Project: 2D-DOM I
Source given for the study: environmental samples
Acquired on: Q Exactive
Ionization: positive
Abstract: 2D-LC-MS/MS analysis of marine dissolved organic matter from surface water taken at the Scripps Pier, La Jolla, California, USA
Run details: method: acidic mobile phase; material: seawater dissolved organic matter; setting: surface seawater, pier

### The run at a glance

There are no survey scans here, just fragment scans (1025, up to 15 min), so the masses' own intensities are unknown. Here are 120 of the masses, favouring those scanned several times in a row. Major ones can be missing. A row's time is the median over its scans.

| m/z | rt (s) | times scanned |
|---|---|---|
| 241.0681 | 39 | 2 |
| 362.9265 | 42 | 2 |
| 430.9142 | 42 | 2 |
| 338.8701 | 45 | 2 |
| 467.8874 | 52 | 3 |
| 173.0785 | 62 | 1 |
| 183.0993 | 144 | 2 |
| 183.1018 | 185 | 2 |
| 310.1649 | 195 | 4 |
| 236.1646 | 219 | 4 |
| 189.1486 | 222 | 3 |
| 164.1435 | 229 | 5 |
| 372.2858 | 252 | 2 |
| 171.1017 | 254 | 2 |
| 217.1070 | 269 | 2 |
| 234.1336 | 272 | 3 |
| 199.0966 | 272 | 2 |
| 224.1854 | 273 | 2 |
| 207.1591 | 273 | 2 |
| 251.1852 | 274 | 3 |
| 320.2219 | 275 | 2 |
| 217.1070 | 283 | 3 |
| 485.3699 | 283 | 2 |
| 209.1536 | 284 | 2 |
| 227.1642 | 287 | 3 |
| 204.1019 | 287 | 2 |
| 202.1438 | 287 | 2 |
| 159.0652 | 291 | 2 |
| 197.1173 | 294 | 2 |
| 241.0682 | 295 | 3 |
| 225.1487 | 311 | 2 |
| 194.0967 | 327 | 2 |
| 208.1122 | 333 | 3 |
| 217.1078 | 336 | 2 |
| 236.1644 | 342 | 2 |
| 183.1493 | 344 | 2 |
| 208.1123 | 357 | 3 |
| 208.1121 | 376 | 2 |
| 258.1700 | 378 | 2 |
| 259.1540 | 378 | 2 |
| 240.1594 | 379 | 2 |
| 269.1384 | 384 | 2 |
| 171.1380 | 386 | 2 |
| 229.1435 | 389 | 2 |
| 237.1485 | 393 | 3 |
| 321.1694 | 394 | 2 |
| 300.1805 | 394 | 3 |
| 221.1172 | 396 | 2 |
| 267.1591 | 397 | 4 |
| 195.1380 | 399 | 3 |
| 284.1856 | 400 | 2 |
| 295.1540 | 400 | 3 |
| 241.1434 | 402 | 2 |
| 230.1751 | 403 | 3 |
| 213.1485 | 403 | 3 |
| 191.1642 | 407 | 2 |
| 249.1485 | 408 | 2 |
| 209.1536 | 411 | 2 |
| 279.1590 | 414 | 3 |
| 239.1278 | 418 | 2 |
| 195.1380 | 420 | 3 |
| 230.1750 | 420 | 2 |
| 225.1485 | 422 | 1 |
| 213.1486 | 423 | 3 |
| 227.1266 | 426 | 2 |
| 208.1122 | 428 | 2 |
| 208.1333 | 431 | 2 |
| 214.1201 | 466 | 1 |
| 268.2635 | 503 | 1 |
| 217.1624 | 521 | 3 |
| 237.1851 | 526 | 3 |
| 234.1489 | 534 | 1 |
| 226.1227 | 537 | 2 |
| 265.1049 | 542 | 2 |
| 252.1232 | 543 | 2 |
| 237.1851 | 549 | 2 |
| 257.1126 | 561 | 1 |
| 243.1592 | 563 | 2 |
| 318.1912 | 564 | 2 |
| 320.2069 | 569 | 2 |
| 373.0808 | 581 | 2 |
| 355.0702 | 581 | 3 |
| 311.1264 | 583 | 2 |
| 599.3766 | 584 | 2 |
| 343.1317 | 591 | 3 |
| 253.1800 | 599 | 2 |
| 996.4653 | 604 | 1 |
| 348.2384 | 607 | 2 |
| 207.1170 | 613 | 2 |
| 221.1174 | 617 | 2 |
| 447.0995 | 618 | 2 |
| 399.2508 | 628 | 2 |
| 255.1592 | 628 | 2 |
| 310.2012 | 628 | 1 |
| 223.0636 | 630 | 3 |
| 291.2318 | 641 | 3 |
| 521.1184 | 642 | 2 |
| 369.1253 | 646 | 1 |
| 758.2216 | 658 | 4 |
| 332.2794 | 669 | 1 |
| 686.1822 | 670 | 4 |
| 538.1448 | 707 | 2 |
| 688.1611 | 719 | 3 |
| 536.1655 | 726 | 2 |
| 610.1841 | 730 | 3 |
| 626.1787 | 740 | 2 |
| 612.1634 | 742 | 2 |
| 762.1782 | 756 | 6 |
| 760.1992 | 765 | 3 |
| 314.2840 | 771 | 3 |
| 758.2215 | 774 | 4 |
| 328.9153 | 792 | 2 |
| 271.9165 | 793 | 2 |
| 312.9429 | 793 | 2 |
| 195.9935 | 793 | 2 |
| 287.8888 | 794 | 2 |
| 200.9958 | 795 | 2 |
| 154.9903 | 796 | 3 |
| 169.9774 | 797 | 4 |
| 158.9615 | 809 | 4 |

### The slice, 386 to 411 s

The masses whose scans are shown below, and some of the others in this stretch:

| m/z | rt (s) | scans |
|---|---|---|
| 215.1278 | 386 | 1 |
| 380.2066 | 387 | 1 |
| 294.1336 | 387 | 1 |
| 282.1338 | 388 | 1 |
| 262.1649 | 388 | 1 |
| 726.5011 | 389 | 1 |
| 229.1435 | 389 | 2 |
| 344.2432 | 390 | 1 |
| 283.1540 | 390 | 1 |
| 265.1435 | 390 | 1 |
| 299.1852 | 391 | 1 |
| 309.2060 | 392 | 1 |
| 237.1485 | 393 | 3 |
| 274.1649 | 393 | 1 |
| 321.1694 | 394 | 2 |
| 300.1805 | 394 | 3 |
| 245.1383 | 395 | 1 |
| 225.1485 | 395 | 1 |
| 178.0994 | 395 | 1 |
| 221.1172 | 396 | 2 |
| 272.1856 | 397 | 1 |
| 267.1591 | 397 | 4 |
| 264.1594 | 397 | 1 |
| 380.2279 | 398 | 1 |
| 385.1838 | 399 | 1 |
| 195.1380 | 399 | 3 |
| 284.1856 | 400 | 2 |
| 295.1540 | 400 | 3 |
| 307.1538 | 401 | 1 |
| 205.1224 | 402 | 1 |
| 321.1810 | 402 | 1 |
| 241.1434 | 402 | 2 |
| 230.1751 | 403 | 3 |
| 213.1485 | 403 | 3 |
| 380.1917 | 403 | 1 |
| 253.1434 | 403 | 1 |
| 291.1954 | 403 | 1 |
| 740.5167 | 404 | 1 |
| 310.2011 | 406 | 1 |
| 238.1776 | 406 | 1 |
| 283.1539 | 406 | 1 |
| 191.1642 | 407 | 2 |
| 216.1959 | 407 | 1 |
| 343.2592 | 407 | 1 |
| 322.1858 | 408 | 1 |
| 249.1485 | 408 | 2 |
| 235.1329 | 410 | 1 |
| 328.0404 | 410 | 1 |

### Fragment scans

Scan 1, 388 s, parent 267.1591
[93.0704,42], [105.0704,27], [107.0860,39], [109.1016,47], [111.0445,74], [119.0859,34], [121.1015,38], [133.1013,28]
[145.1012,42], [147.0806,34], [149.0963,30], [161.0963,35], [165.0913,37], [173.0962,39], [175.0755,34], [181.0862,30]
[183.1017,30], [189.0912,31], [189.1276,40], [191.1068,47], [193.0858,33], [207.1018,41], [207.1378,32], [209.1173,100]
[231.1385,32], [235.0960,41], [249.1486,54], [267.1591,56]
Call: The ion is C15H23O4+.
Peak formulas, by exact mass:
93.0704: C7H9+
105.0704: C8H9+
107.0860: C8H11+
109.1016: C8H13+
111.0445: C6H7O2+
119.0859: C9H11+
121.1015: C9H13+
133.1013: C10H13+
145.1012: C11H13+
147.0806: C10H11O+
149.0963: C10H13O+
161.0963: C11H13O+
165.0913: C10H13O2+
173.0962: C12H13O+
181.0862: C10H13O3+ (loss of C5H10O)
183.1017: C10H15O3+ (loss of C5H8O)
189.0912: C12H13O2+
189.1276: C13H17O+ (loss of C2H6O3)
191.1068: C12H15O2+ (loss of C3H8O2)
193.0858: C11H13O3+ (loss of C4H10O)
207.1018: C12H15O3+ (loss of C3H8O)
207.1378: C13H19O2+ (loss of C2H4O2)
209.1173: C12H17O3+ (loss of C3H6O)
231.1385: C15H19O2+ (loss of 2 H2O)
249.1486: C15H21O3+ (loss of H2O)
267.1591: C15H23O4+ (precursor)

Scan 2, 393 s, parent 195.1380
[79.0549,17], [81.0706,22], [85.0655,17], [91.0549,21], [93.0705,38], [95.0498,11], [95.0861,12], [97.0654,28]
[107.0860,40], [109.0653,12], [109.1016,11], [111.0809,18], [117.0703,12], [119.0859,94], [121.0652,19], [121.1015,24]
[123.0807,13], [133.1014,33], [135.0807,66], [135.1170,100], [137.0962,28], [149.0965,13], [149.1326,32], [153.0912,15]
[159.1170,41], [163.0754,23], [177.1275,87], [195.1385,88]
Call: The ion is C12H19O2+.
Peak formulas, by exact mass:
79.0549: C6H7+
81.0706: C6H9+
85.0655: C5H9O+
91.0549: C7H7+
93.0705: C7H9+
95.0498: C6H7O+
95.0861: C7H11+
97.0654: C6H9O+ (loss of C6H10O)
107.0860: C8H11+ (loss of C4H8O2)
109.0653: C7H9O+ (loss of C5H10O)
109.1016: C8H13+ (loss of C4H6O2)
111.0809: C7H11O+ (loss of C5H8O)
117.0703: C9H9+
119.0859: C9H11+ (loss of C3H8O2)
121.0652: C8H9O+ (loss of C4H10O)
121.1015: C9H13+ (loss of C3H6O2)
123.0807: C8H11O+ (loss of C4H8O)
133.1014: C10H13+ (loss of C2H6O2)
135.0807: C9H11O+ (loss of C3H8O)
135.1170: C10H15+ (loss of C2H4O2)
137.0962: C9H13O+ (loss of C3H6O)
149.0965: C10H13O+ (loss of C2H6O)
149.1326: C11H17+ (loss of CH2O2)
153.0912: C9H13O2+ (loss of C3H6)
159.1170: C12H15+ (loss of 2 H2O)
177.1275: C12H17O+ (loss of H2O)
195.1385: C12H19O2+ (precursor)

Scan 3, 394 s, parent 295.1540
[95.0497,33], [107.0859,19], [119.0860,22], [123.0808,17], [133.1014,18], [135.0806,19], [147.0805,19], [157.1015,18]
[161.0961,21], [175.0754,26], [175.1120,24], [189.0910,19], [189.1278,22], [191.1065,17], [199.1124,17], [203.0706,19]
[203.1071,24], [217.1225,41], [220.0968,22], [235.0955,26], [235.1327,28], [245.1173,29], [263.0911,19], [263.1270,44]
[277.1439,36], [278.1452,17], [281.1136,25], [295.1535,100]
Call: C16H23O5+; most likely C16H22O5 as [M+H]+. No structure assigned.
Peak formulas, by exact mass:
95.0497: C6H7O+
107.0859: C8H11+
119.0860: C9H11+
123.0808: C8H11O+
133.1014: C10H13+
135.0806: C9H11O+
147.0805: C10H11O+
157.1015: C12H13+
161.0961: C11H13O+
175.0754: C11H11O2+
175.1120: C12H15O+
189.0910: C12H13O2+
189.1278: C13H17O+
191.1065: C12H15O2+
199.1124: C14H15O+
203.1071: C13H15O2+ (loss of C3H8O3)
217.1225: C14H17O2+ (loss of C2H6O3)
235.1327: C14H19O3+ (loss of C2H4O2)
245.1173: C15H17O3+
277.1439: C16H21O4+ (loss of H2O)
295.1535: C16H23O5+ (precursor)

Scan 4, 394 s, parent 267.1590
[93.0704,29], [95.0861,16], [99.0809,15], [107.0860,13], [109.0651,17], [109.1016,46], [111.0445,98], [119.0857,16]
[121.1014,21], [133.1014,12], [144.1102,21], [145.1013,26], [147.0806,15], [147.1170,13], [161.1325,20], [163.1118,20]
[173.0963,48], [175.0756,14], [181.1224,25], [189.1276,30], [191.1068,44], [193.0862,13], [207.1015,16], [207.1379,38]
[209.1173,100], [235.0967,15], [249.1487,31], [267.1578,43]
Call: The ion is C15H23O4+.
Peak formulas, by exact mass:
93.0704: C7H9+
95.0861: C7H11+
99.0809: C6H11O+
107.0860: C8H11+
109.0651: C7H9O+
109.1016: C8H13+
111.0445: C6H7O2+
119.0857: C9H11+
121.1014: C9H13+
133.1014: C10H13+
145.1013: C11H13+
147.0806: C10H11O+
147.1170: C11H15+
161.1325: C12H17+
163.1118: C11H15O+
173.0963: C12H13O+
181.1224: C11H17O2+ (loss of C4H6O2)
189.1276: C13H17O+ (loss of C2H6O3)
191.1068: C12H15O2+ (loss of C3H8O2)
193.0862: C11H13O3+ (loss of C4H10O)
207.1015: C12H15O3+ (loss of C3H8O)
207.1379: C13H19O2+ (loss of C2H4O2)
209.1173: C12H17O3+ (loss of C3H6O)
249.1487: C15H21O3+ (loss of H2O)
267.1578: C15H23O4+ (precursor)

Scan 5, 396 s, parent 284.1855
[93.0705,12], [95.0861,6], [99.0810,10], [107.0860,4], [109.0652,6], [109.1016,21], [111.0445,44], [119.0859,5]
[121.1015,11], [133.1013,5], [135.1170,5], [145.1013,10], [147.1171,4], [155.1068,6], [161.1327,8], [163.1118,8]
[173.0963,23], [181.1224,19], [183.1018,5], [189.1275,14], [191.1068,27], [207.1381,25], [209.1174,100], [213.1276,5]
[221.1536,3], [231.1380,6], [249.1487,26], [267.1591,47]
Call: C15H26NO4+; most likely C15H22O4 as [M+NH4]+. No structure assigned.
Peak formulas, by exact mass:
93.0705: C7H9+
95.0861: C7H11+
99.0810: C6H11O+
107.0860: C8H11+
109.0652: C7H9O+
109.1016: C8H13+
111.0445: C6H7O2+
119.0859: C9H11+
121.1015: C9H13+
133.1013: C10H13+
135.1170: C10H15+
145.1013: C11H13+
155.1068: C9H15O2+
161.1327: C12H17+
163.1118: C11H15O+
173.0963: C12H13O+
181.1224: C11H17O2+
183.1018: C10H15O3+
189.1275: C13H17O+
191.1068: C12H15O2+
207.1381: C13H19O2+ (loss of C2H7NO2)
209.1174: C12H17O3+ (loss of C3H9NO)
213.1276: C15H17O+
231.1380: C15H19O2+ (loss of 2 H2O + NH3)
249.1487: C15H21O3+ (loss of H2O + NH3)
267.1591: C15H23O4+ (loss of NH3)

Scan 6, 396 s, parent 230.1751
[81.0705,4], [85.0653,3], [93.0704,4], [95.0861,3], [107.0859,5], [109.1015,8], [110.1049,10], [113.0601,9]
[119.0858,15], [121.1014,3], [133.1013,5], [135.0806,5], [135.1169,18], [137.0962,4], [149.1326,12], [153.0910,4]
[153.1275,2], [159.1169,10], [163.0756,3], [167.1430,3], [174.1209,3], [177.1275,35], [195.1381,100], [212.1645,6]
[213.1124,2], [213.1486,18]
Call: C12H24NO3+; most likely C12H20O3 as [M+NH4]+. No structure assigned.
Peak formulas, by exact mass:
93.0704: C7H9+
107.0859: C8H11+
109.1015: C8H13+
113.0601: C6H9O2+
119.0858: C9H11+
133.1013: C10H13+
135.0806: C9H11O+
135.1169: C10H15+
137.0962: C9H13O+
149.1326: C11H17+
153.0910: C9H13O2+
159.1169: C12H15+
177.1275: C12H17O+ (loss of 2 H2O + NH3)
195.1381: C12H19O2+ (loss of H2O + NH3)
212.1645: C12H22NO2+ (loss of H2O)
213.1486: C12H21O3+ (loss of NH3)

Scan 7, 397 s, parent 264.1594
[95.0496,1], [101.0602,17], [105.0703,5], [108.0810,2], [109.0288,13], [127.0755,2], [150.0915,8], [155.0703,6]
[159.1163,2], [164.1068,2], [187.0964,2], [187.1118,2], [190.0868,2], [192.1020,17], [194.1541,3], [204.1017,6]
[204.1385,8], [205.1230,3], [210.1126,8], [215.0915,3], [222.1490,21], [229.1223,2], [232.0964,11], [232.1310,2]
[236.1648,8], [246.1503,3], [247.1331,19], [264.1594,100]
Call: The ion is C15H22NO3+.
Peak formulas, by exact mass:
95.0496: C6H7O+
101.0602: C5H9O2+
105.0703: C8H9+
108.0810: C7H10N+
109.0288: C6H5O2+
127.0755: C7H11O2+
150.0915: C9H12NO+
155.0703: C8H11O3+
159.1163: C12H15+
164.1068: C10H14NO+
187.1118: C13H15O+ (loss of C2H7NO2)
190.0868: C11H12NO2+ (loss of C4H10O)
192.1020: C11H14NO2+ (loss of C4H8O)
194.1541: C12H20NO+ (loss of C3H2O2)
204.1017: C12H14NO2+ (loss of C3H8O)
204.1385: C13H18NO+ (loss of C2H4O2)
205.1230: C13H17O2+ (loss of C2H5NO)
210.1126: C11H16NO3+ (loss of C4H6)
222.1490: C13H20NO2+ (loss of C2H2O)
229.1223: C15H17O2+ (loss of H2O + NH3)
236.1648: C14H22NO2+ (loss of CO)
246.1503: C15H20NO2+ (loss of H2O)
247.1331: C15H19O3+ (loss of NH3)
264.1594: C15H22NO3+ (precursor)

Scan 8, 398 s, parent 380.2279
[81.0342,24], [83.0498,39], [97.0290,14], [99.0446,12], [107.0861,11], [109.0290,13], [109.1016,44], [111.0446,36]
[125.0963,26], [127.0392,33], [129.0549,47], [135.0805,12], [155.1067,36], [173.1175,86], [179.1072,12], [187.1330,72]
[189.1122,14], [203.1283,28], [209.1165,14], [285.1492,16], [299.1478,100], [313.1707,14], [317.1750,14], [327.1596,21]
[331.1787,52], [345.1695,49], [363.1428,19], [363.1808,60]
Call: C17H34NO8+; most likely C17H30O8 as [M+NH4]+. No structure assigned.
Peak formulas, by exact mass:
81.0342: C5H5O+
83.0498: C5H7O+
97.0290: C5H5O2+
99.0446: C5H7O2+
107.0861: C8H11+
109.0290: C6H5O2+
109.1016: C8H13+
111.0446: C6H7O2+
125.0963: C8H13O+
127.0392: C6H7O3+
129.0549: C6H9O3+
135.0805: C9H11O+
155.1067: C9H15O2+
173.1175: C9H17O3+
179.1072: C11H15O2+
187.1330: C10H19O3+
189.1122: C9H17O4+
203.1283: C10H19O4+

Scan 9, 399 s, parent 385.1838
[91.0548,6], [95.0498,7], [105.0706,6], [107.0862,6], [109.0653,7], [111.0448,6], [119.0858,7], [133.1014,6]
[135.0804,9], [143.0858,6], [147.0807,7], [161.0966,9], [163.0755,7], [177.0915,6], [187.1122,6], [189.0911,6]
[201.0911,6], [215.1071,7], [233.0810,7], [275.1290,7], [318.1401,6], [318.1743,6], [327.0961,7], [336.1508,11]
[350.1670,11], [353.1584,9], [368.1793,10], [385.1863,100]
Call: Elutes with scan 8, and together they fit one molecule, C17H30O8, as [M+NH4]+ there and [M+Na]+ here. That would make the ion C17H30NaO8+.
Peak formulas, by exact mass:
91.0548: C7H7+
95.0498: C6H7O+
105.0706: C8H9+
107.0862: C8H11+
109.0653: C7H9O+
111.0448: C6H7O2+
119.0858: C9H11+
133.1014: C10H13+
135.0804: C9H11O+
143.0858: C11H11+
147.0807: C10H11O+
161.0966: C11H13O+
163.0755: C10H11O2+
177.0915: C11H13O2+
187.1122: C13H15O+
189.0911: C12H13O2+
201.0911: C13H13O2+
215.1071: C14H15O2+
275.1290: C16H19O4+
353.1584: C16H26NaO7+ (loss of CH4O)
385.1863: C17H30NaO8+ (precursor)

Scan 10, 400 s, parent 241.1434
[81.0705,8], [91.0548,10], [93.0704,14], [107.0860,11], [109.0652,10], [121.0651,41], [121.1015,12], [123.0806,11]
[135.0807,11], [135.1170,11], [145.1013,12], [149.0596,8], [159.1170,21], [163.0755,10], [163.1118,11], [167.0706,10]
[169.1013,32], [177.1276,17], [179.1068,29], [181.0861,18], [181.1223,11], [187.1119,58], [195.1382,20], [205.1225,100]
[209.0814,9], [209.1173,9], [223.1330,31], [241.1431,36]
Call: The ion is C13H21O4+.
Peak formulas, by exact mass:
81.0705: C6H9+
91.0548: C7H7+
93.0704: C7H9+
107.0860: C8H11+
109.0652: C7H9O+
121.0651: C8H9O+
121.1015: C9H13+
123.0806: C8H11O+
135.0807: C9H11O+
135.1170: C10H15+
145.1013: C11H13+
159.1170: C12H15+
163.0755: C10H11O2+
163.1118: C11H15O+ (loss of C2H6O3)
167.0706: C9H11O3+ (loss of C4H10O)
169.1013: C13H13+
177.1276: C12H17O+ (loss of CH2O2 + H2O)
179.1068: C11H15O2+ (loss of C2H6O2)
181.0861: C10H13O3+ (loss of C3H8O)
181.1223: C11H17O2+ (loss of C2H4O2)
187.1119: C13H15O+ (loss of 3 H2O)
195.1382: C12H19O2+ (loss of CH2O2)
205.1225: C13H17O2+ (loss of 2 H2O)
209.1173: C12H17O3+ (loss of CH4O)
223.1330: C13H19O3+ (loss of H2O)
241.1431: C13H21O4+ (precursor)

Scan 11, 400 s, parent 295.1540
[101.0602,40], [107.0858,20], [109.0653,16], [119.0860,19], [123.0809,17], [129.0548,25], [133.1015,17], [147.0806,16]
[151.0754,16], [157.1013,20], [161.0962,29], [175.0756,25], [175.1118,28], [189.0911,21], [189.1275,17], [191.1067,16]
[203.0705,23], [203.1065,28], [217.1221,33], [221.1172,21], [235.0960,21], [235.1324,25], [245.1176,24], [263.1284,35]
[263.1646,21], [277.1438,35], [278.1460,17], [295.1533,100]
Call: C16H23O5+; most likely C16H22O5 as [M+H]+. No structure assigned.
Peak formulas, by exact mass:
101.0602: C5H9O2+
107.0858: C8H11+
109.0653: C7H9O+
119.0860: C9H11+
123.0809: C8H11O+
129.0548: C6H9O3+
133.1015: C10H13+
147.0806: C10H11O+
151.0754: C9H11O2+
157.1013: C12H13+
161.0962: C11H13O+
175.0756: C11H11O2+
175.1118: C12H15O+
189.0911: C12H13O2+
189.1275: C13H17O+
191.1067: C12H15O2+
203.1065: C13H15O2+ (loss of C3H8O3)
217.1221: C14H17O2+ (loss of C2H6O3)
221.1172: C13H17O3+ (loss of C3H6O2)
245.1176: C15H17O3+
263.1284: C15H19O4+ (loss of CH4O)
277.1438: C16H21O4+ (loss of H2O)
295.1533: C16H23O5+ (precursor)

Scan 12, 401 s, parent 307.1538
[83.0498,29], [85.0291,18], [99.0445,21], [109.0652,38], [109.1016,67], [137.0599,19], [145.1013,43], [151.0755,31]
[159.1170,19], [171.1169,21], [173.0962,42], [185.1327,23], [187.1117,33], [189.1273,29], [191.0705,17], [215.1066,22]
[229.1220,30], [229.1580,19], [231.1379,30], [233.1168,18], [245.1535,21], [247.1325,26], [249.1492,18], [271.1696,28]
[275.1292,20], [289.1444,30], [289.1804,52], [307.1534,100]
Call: The ion is C17H23O5+.
Peak formulas, by exact mass:
83.0498: C5H7O+
85.0291: C4H5O2+
99.0445: C5H7O2+
109.0652: C7H9O+
109.1016: C8H13+
137.0599: C8H9O2+
145.1013: C11H13+
151.0755: C9H11O2+
159.1170: C12H15+
171.1169: C13H15+
173.0962: C12H13O+
185.1327: C14H17+
187.1117: C13H15O+
189.1273: C13H17O+
191.0705: C11H11O3+
215.1066: C14H15O2+ (loss of C3H8O3)
229.1220: C15H17O2+ (loss of C2H6O3)
231.1379: C15H19O2+ (loss of C2H4O3)
245.1535: C16H21O2+ (loss of CH2O3)
247.1325: C15H19O3+ (loss of C2H4O2)
249.1492: C15H21O3+ (loss of C2H2O2)
275.1292: C16H19O4+ (loss of CH4O)
289.1444: C17H21O4+ (loss of H2O)
307.1534: C17H23O5+ (precursor)
Possible structures for C17H22O5 [M+H]+ (probability):
Tenulin, CC1CC2OC(=O)C3(C)C2C(OC3(C)O)C2(C)C(=O)C=CC12, p=39%
COC1C2=C(C)C(=O)OC2(OC)C=C2C(=O)CCC(C)C21C, p=16%
not listed, p=45%

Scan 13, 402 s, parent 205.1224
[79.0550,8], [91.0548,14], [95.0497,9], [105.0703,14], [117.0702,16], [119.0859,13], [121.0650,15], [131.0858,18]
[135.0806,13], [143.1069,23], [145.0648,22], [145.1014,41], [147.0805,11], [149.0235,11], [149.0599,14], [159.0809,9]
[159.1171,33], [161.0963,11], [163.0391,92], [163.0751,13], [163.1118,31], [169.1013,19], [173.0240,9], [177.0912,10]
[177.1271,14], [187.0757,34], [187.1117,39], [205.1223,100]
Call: The ion is C13H17O2+.
Peak formulas, by exact mass:
79.0550: C6H7+
91.0548: C7H7+
95.0497: C6H7O+
105.0703: C8H9+
117.0702: C9H9+ (loss of C4H8O2)
119.0859: C9H11+ (loss of C4H6O2)
121.0650: C8H9O+ (loss of C5H8O)
131.0858: C10H11+ (loss of C3H6O2)
135.0806: C9H11O+ (loss of C4H6O)
145.0648: C10H9O+ (loss of C3H8O)
145.1014: C11H13+ (loss of C2H4O2)
147.0805: C10H11O+ (loss of C3H6O)
149.0599: C9H9O2+ (loss of C4H8)
159.0809: C11H11O+ (loss of C2H6O)
159.1171: C12H15+ (loss of CH2O2)
161.0963: C11H13O+ (loss of C2H4O)
163.0751: C10H11O2+ (loss of C3H6)
163.1118: C11H15O+ (loss of C2H2O)
169.1013: C13H13+ (loss of 2 H2O)
177.0912: C11H13O2+ (loss of C2H4)
177.1271: C12H17O+ (loss of CO)
187.1117: C13H15O+ (loss of H2O)
205.1223: C13H17O2+ (precursor)

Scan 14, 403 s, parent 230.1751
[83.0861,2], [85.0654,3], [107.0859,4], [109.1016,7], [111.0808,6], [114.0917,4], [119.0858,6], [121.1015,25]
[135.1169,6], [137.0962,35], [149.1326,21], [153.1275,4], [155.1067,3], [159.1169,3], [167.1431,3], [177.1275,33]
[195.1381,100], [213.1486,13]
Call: Level 3: related to the [M+NH4]+ ion of 2-((1S)-1-Hydroxypentyl)-4-methoxy-2,3-dihydropyran-6-one, CCCCC(O)C1CC(OC)=CC(=O)O1, with +CH2 -O (-1.9793 Da). Likely C12H20O3, observed as [M+NH4]+. The link is tentative.
Peak formulas, by exact mass:
83.0861: C6H11+
85.0654: C5H9O+
107.0859: C8H11+
109.1016: C8H13+
111.0808: C7H11O+
119.0858: C9H11+
121.1015: C9H13+
135.1169: C10H15+
137.0962: C9H13O+
149.1326: C11H17+
153.1275: C10H17O+ (loss of C2H7NO2)
155.1067: C9H15O2+ (loss of C3H9NO)
167.1431: C11H19O+ (loss of CH5NO2)
177.1275: C12H17O+ (loss of 2 H2O + NH3)
195.1381: C12H19O2+ (loss of H2O + NH3)
213.1486: C12H21O3+ (loss of NH3)

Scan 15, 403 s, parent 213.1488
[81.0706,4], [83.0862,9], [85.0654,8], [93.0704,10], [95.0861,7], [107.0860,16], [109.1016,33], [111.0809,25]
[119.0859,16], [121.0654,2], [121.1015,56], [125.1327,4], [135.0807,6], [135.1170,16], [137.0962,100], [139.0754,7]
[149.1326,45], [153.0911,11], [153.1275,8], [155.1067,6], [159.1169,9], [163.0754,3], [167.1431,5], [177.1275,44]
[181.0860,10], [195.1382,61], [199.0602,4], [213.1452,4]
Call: Comes out with scan 6, and together they fit one molecule, C12H20O3, as [M+NH4]+ there and [M+H]+ here. That would make the ion C12H21O3+.
Peak formulas, by exact mass:
81.0706: C6H9+
93.0704: C7H9+
95.0861: C7H11+
107.0860: C8H11+
109.1016: C8H13+
111.0809: C7H11O+
119.0859: C9H11+
121.1015: C9H13+ (loss of C3H8O3)
125.1327: C9H17+ (loss of C3H4O3)
135.0807: C9H11O+
135.1170: C10H15+ (loss of C2H6O3)
137.0962: C9H13O+ (loss of C3H8O2)
139.0754: C8H11O2+ (loss of C4H10O)
149.1326: C11H17+ (loss of CH2O2 + H2O)
153.0911: C9H13O2+ (loss of C3H8O)
153.1275: C10H17O+ (loss of C2H4O2)
159.1169: C12H15+ (loss of 3 H2O)
167.1431: C11H19O+ (loss of CH2O2)
177.1275: C12H17O+ (loss of 2 H2O)
195.1382: C12H19O2+ (loss of H2O)

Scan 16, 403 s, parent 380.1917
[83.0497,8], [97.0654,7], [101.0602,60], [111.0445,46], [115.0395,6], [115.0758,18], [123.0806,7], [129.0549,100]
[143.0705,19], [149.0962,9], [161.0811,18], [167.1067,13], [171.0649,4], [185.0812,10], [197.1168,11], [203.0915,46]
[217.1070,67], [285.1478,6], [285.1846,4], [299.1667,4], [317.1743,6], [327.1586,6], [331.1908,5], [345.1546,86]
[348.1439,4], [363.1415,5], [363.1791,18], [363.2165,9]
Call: C16H30NO9+; most likely C16H26O9 as [M+NH4]+. No structure assigned. Likely class: Glycerolipids.
Peak formulas, by exact mass:
83.0497: C5H7O+
97.0654: C6H9O+
101.0602: C5H9O2+
111.0445: C6H7O2+
115.0395: C5H7O3+
115.0758: C6H11O2+
123.0806: C8H11O+
129.0549: C6H9O3+
143.0705: C7H11O3+
149.0962: C10H13O+
161.0811: C7H13O4+
167.1067: C10H15O2+
171.0649: C8H11O4+
185.0812: C9H13O4+
197.1168: C11H17O3+
203.0915: C9H15O5+
217.1070: C10H17O5+
345.1546: C16H25O8+ (loss of H2O + NH3)

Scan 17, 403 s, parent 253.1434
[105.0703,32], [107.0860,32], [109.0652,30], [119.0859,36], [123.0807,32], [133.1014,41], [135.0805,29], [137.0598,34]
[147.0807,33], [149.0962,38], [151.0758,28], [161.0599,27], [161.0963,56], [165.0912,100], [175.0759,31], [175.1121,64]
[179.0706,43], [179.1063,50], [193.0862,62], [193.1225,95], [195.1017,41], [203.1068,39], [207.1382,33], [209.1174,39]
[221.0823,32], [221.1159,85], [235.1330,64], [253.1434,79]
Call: The ion is C14H21O4+.
Peak formulas, by exact mass:
105.0703: C8H9+
107.0860: C8H11+
109.0652: C7H9O+
119.0859: C9H11+
123.0807: C8H11O+
133.1014: C10H13+
135.0805: C9H11O+
137.0598: C8H9O2+
147.0807: C10H11O+
149.0962: C10H13O+
151.0758: C9H11O2+
161.0963: C11H13O+ (loss of C3H8O3)
165.0912: C10H13O2+ (loss of C4H8O2)
175.0759: C11H11O2+
175.1121: C12H15O+ (loss of C2H6O3)
179.0706: C10H11O3+ (loss of C4H10O)
179.1063: C11H15O2+ (loss of C3H6O2)
193.0862: C11H13O3+ (loss of C3H8O)
193.1225: C12H17O2+ (loss of C2H4O2)
195.1017: C11H15O3+ (loss of C3H6O)
203.1068: C13H15O2+
207.1382: C13H19O2+ (loss of CH2O2)
209.1174: C12H17O3+ (loss of C2H4O)
235.1330: C14H19O3+ (loss of H2O)
253.1434: C14H21O4+ (precursor)

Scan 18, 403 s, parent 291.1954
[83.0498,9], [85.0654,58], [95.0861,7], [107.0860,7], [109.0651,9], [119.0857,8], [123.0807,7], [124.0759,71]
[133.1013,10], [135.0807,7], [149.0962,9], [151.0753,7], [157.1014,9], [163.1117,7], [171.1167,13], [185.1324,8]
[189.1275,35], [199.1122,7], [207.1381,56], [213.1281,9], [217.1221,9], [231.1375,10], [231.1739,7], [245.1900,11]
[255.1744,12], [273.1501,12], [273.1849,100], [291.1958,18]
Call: The ion is C18H27O3+.
Peak formulas, by exact mass:
83.0498: C5H7O+
85.0654: C5H9O+
95.0861: C7H11+
107.0860: C8H11+
109.0651: C7H9O+
119.0857: C9H11+
123.0807: C8H11O+
133.1013: C10H13+
135.0807: C9H11O+
149.0962: C10H13O+
151.0753: C9H11O2+
157.1014: C12H13+
163.1117: C11H15O+
171.1167: C13H15+
185.1324: C14H17+
189.1275: C13H17O+
207.1381: C13H19O2+ (loss of C5H8O)
213.1281: C15H17O+
217.1221: C14H17O2+ (loss of C4H10O)
245.1900: C17H25O+ (loss of CH2O2)
255.1744: C18H23O+ (loss of 2 H2O)
273.1849: C18H25O2+ (loss of H2O)
291.1958: C18H27O3+ (precursor)

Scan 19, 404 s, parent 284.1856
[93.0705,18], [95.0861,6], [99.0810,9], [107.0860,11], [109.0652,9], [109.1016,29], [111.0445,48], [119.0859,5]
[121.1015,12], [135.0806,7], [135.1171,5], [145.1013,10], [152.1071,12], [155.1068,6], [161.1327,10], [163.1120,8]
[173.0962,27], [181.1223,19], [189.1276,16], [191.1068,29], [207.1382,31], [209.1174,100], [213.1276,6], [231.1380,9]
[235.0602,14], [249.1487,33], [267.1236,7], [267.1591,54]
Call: C15H26NO4+; most likely C15H22O4 as [M+NH4]+. No structure assigned.
Peak formulas, by exact mass:
93.0705: C7H9+
95.0861: C7H11+
99.0810: C6H11O+
107.0860: C8H11+
109.0652: C7H9O+
109.1016: C8H13+
111.0445: C6H7O2+
119.0859: C9H11+
121.1015: C9H13+
135.0806: C9H11O+
135.1171: C10H15+
145.1013: C11H13+
152.1071: C9H14NO+
155.1068: C9H15O2+
161.1327: C12H17+
163.1120: C11H15O+
173.0962: C12H13O+
181.1223: C11H17O2+
189.1276: C13H17O+
191.1068: C12H15O2+
207.1382: C13H19O2+ (loss of C2H7NO2)
209.1174: C12H17O3+ (loss of C3H9NO)
213.1276: C15H17O+
231.1380: C15H19O2+ (loss of 2 H2O + NH3)
249.1487: C15H21O3+ (loss of H2O + NH3)
267.1591: C15H23O4+ (loss of NH3)

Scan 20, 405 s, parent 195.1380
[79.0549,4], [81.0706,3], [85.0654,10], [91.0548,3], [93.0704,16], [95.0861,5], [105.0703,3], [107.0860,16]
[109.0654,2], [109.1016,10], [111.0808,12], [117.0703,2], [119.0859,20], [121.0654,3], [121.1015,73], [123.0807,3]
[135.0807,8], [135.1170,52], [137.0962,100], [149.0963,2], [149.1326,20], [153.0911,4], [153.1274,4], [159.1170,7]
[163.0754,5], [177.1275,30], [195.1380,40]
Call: Appears at about the same time as scan 6, and the two masses fit one molecule, C12H20O3, as [M+NH4]+ there and [M+H-H2O]+ here. That would make the ion C12H19O2+.
Peak formulas, by exact mass:
85.0654: C5H9O+
93.0704: C7H9+
95.0861: C7H11+
107.0860: C8H11+ (loss of C4H8O2)
109.1016: C8H13+ (loss of C4H6O2)
111.0808: C7H11O+ (loss of C5H8O)
119.0859: C9H11+ (loss of C3H8O2)
121.1015: C9H13+ (loss of C3H6O2)
135.0807: C9H11O+ (loss of C3H8O)
135.1170: C10H15+ (loss of C2H4O2)
137.0962: C9H13O+ (loss of C3H6O)
149.1326: C11H17+ (loss of CH2O2)
159.1170: C12H15+ (loss of 2 H2O)
177.1275: C12H17O+ (loss of H2O)
195.1380: C12H19O2+ (precursor)

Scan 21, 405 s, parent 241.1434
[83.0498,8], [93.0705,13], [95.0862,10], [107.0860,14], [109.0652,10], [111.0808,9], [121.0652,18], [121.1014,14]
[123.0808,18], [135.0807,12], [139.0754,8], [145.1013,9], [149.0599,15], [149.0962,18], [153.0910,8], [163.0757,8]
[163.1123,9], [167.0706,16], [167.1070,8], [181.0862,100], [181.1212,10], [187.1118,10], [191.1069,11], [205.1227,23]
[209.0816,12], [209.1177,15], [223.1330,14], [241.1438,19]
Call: C13H21O4+; most likely C13H20O4 as [M+H]+. No structure assigned.
Peak formulas, by exact mass:
83.0498: C5H7O+
93.0705: C7H9+
95.0862: C7H11+
107.0860: C8H11+
109.0652: C7H9O+
111.0808: C7H11O+
121.0652: C8H9O+
121.1014: C9H13+
123.0808: C8H11O+
135.0807: C9H11O+
139.0754: C8H11O2+
145.1013: C11H13+
149.0962: C10H13O+ (loss of C3H8O3)
153.0910: C9H13O2+ (loss of C4H8O2)
163.0757: C10H11O2+
163.1123: C11H15O+ (loss of C2H6O3)
167.0706: C9H11O3+ (loss of C4H10O)
167.1070: C10H15O2+ (loss of C3H6O2)
181.0862: C10H13O3+ (loss of C3H8O)
187.1118: C13H15O+ (loss of 3 H2O)
191.1069: C12H15O2+
205.1227: C13H17O2+ (loss of 2 H2O)
209.1177: C12H17O3+ (loss of CH4O)
223.1330: C13H19O3+ (loss of H2O)
241.1438: C13H21O4+ (precursor)

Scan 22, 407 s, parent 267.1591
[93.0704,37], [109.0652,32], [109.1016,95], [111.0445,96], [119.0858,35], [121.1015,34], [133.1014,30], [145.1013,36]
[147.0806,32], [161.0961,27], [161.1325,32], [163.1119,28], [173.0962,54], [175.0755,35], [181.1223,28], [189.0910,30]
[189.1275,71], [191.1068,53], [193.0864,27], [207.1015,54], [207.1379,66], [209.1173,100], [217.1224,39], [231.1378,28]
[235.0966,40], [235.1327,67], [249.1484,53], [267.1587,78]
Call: Appears at about the same time as scan 5, and the two masses fit one molecule, C15H22O4, as [M+NH4]+ there and [M+H]+ here. The ion is then C15H23O4+.
Peak formulas, by exact mass:
93.0704: C7H9+
109.0652: C7H9O+
109.1016: C8H13+
111.0445: C6H7O2+
119.0858: C9H11+
121.1015: C9H13+
133.1014: C10H13+
145.1013: C11H13+
147.0806: C10H11O+
161.0961: C11H13O+
161.1325: C12H17+
163.1119: C11H15O+
173.0962: C12H13O+
181.1223: C11H17O2+ (loss of C4H6O2)
189.0910: C12H13O2+
189.1275: C13H17O+ (loss of C2H6O3)
191.1068: C12H15O2+ (loss of C3H8O2)
193.0864: C11H13O3+ (loss of C4H10O)
207.1015: C12H15O3+ (loss of C3H8O)
207.1379: C13H19O2+ (loss of C2H4O2)
209.1173: C12H17O3+ (loss of C3H6O)
217.1224: C14H17O2+
231.1378: C15H19O2+ (loss of 2 H2O)
235.1327: C14H19O3+ (loss of CH4O)
249.1484: C15H21O3+ (loss of H2O)
267.1587: C15H23O4+ (precursor)

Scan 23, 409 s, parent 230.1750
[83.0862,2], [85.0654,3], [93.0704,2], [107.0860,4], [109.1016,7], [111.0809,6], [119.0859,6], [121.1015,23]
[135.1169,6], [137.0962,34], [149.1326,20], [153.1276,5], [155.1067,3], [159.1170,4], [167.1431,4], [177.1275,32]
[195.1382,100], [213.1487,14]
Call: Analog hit: 2-((1S)-1-Hydroxypentyl)-4-methoxy-2,3-dihydropyran-6-one | CCCCC(O)C1CC(OC)=CC(=O)O1 | [M+NH4]+ | delta -1.9793 | +CH2 -O. That gives C12H20O3 ([M+NH4]+). The formula is firmer than the structure.
Peak formulas, by exact mass:
83.0862: C6H11+
85.0654: C5H9O+
93.0704: C7H9+
107.0860: C8H11+
109.1016: C8H13+
111.0809: C7H11O+
119.0859: C9H11+
121.1015: C9H13+
135.1169: C10H15+
137.0962: C9H13O+
149.1326: C11H17+
153.1276: C10H17O+ (loss of C2H7NO2)
155.1067: C9H15O2+ (loss of C3H9NO)
167.1431: C11H19O+ (loss of CH5NO2)
177.1275: C12H17O+ (loss of 2 H2O + NH3)
195.1382: C12H19O2+ (loss of H2O + NH3)
213.1487: C12H21O3+ (loss of NH3)

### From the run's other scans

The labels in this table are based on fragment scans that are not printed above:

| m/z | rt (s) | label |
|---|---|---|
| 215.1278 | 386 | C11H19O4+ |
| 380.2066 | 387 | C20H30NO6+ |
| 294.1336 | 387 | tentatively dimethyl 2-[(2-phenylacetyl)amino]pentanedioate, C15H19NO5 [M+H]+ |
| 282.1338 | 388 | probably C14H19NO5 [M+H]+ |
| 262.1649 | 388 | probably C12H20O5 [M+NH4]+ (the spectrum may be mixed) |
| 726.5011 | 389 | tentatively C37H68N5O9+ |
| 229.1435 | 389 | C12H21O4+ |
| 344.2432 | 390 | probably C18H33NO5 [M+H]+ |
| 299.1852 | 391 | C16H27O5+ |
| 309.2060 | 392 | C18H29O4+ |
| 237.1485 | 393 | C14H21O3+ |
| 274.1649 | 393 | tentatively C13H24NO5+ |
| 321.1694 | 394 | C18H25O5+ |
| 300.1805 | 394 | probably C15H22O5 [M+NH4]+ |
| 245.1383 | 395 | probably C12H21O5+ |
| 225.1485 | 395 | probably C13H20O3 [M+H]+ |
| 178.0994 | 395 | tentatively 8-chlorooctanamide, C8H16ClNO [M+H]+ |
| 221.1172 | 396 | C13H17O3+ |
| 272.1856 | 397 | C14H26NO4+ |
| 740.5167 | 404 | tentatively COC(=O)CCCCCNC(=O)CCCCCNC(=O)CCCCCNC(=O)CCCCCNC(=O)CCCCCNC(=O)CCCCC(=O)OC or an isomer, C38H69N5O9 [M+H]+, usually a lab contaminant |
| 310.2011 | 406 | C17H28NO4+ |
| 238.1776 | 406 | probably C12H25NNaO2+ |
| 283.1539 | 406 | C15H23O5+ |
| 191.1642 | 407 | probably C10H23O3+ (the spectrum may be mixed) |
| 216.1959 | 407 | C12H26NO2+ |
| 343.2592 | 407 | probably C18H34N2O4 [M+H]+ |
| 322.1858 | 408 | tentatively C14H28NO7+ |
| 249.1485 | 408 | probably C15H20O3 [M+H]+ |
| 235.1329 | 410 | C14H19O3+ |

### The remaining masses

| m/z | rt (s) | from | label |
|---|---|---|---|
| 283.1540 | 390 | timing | probably [M+H]+ of the molecule that gives 300.1805 (C15H22O5) |
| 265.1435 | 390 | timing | probably [M+H-H2O]+ of the molecule that gives 300.1805 (C15H22O5) |
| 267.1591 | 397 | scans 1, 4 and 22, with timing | probably [M+H]+ of the molecule that gives 284.1856 (C15H22O4) |
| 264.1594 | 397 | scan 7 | C15H22NO3+ |
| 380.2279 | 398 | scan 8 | probably C17H30O8 [M+NH4]+ |
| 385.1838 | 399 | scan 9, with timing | probably [M+Na]+ of the molecule that gives 380.2279 (C17H30O8) |
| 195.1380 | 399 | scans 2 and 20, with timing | probably [M+H-H2O]+ of the molecule that gives 213.1485 (C12H20O3) |
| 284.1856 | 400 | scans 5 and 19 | probably C15H22O4 [M+NH4]+ |
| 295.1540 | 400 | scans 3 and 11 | probably C16H22O5 [M+H]+ |
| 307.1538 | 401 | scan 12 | C17H23O5+ |
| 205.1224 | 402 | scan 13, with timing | probably [M+H-2H2O]+ of the molecule that gives 241.1434 (C13H20O4) |
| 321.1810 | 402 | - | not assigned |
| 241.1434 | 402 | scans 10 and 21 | probably C13H20O4 [M+H]+ |
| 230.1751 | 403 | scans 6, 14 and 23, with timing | probably [M+NH4]+ of the molecule that gives 213.1485 (C12H20O3) |
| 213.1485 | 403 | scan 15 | probably C12H20O3 [M+H]+ |
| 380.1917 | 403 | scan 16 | probably C16H26O9 [M+NH4]+ |
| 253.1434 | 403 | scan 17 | C14H21O4+ |
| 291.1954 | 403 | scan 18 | C18H27O3+ |
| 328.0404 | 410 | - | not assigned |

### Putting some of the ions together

- At 394 s, 3 masses probably come from one molecule, C15H22O5: 300.1805 [M+NH4]+, 283.1540 [M+H]+ and 265.1435 [M+H-H2O]+.
- At 398 s, 2 masses probably come from one molecule, C17H30O8: 380.2279 [M+NH4]+ and 385.1838 [M+Na]+.
- At 400 s, 2 masses probably come from one molecule, C15H22O4: 284.1856 [M+NH4]+ and 267.1591 [M+H]+.
- At 402 s, 2 masses probably come from one molecule, C13H20O4: 241.1434 [M+H]+ and 205.1224 [M+H-2H2O]+.
- At 403 s, 3 masses probably come from one molecule, C12H20O3: 213.1485 [M+H]+, 230.1751 [M+NH4]+ and 195.1380 [M+H-H2O]+.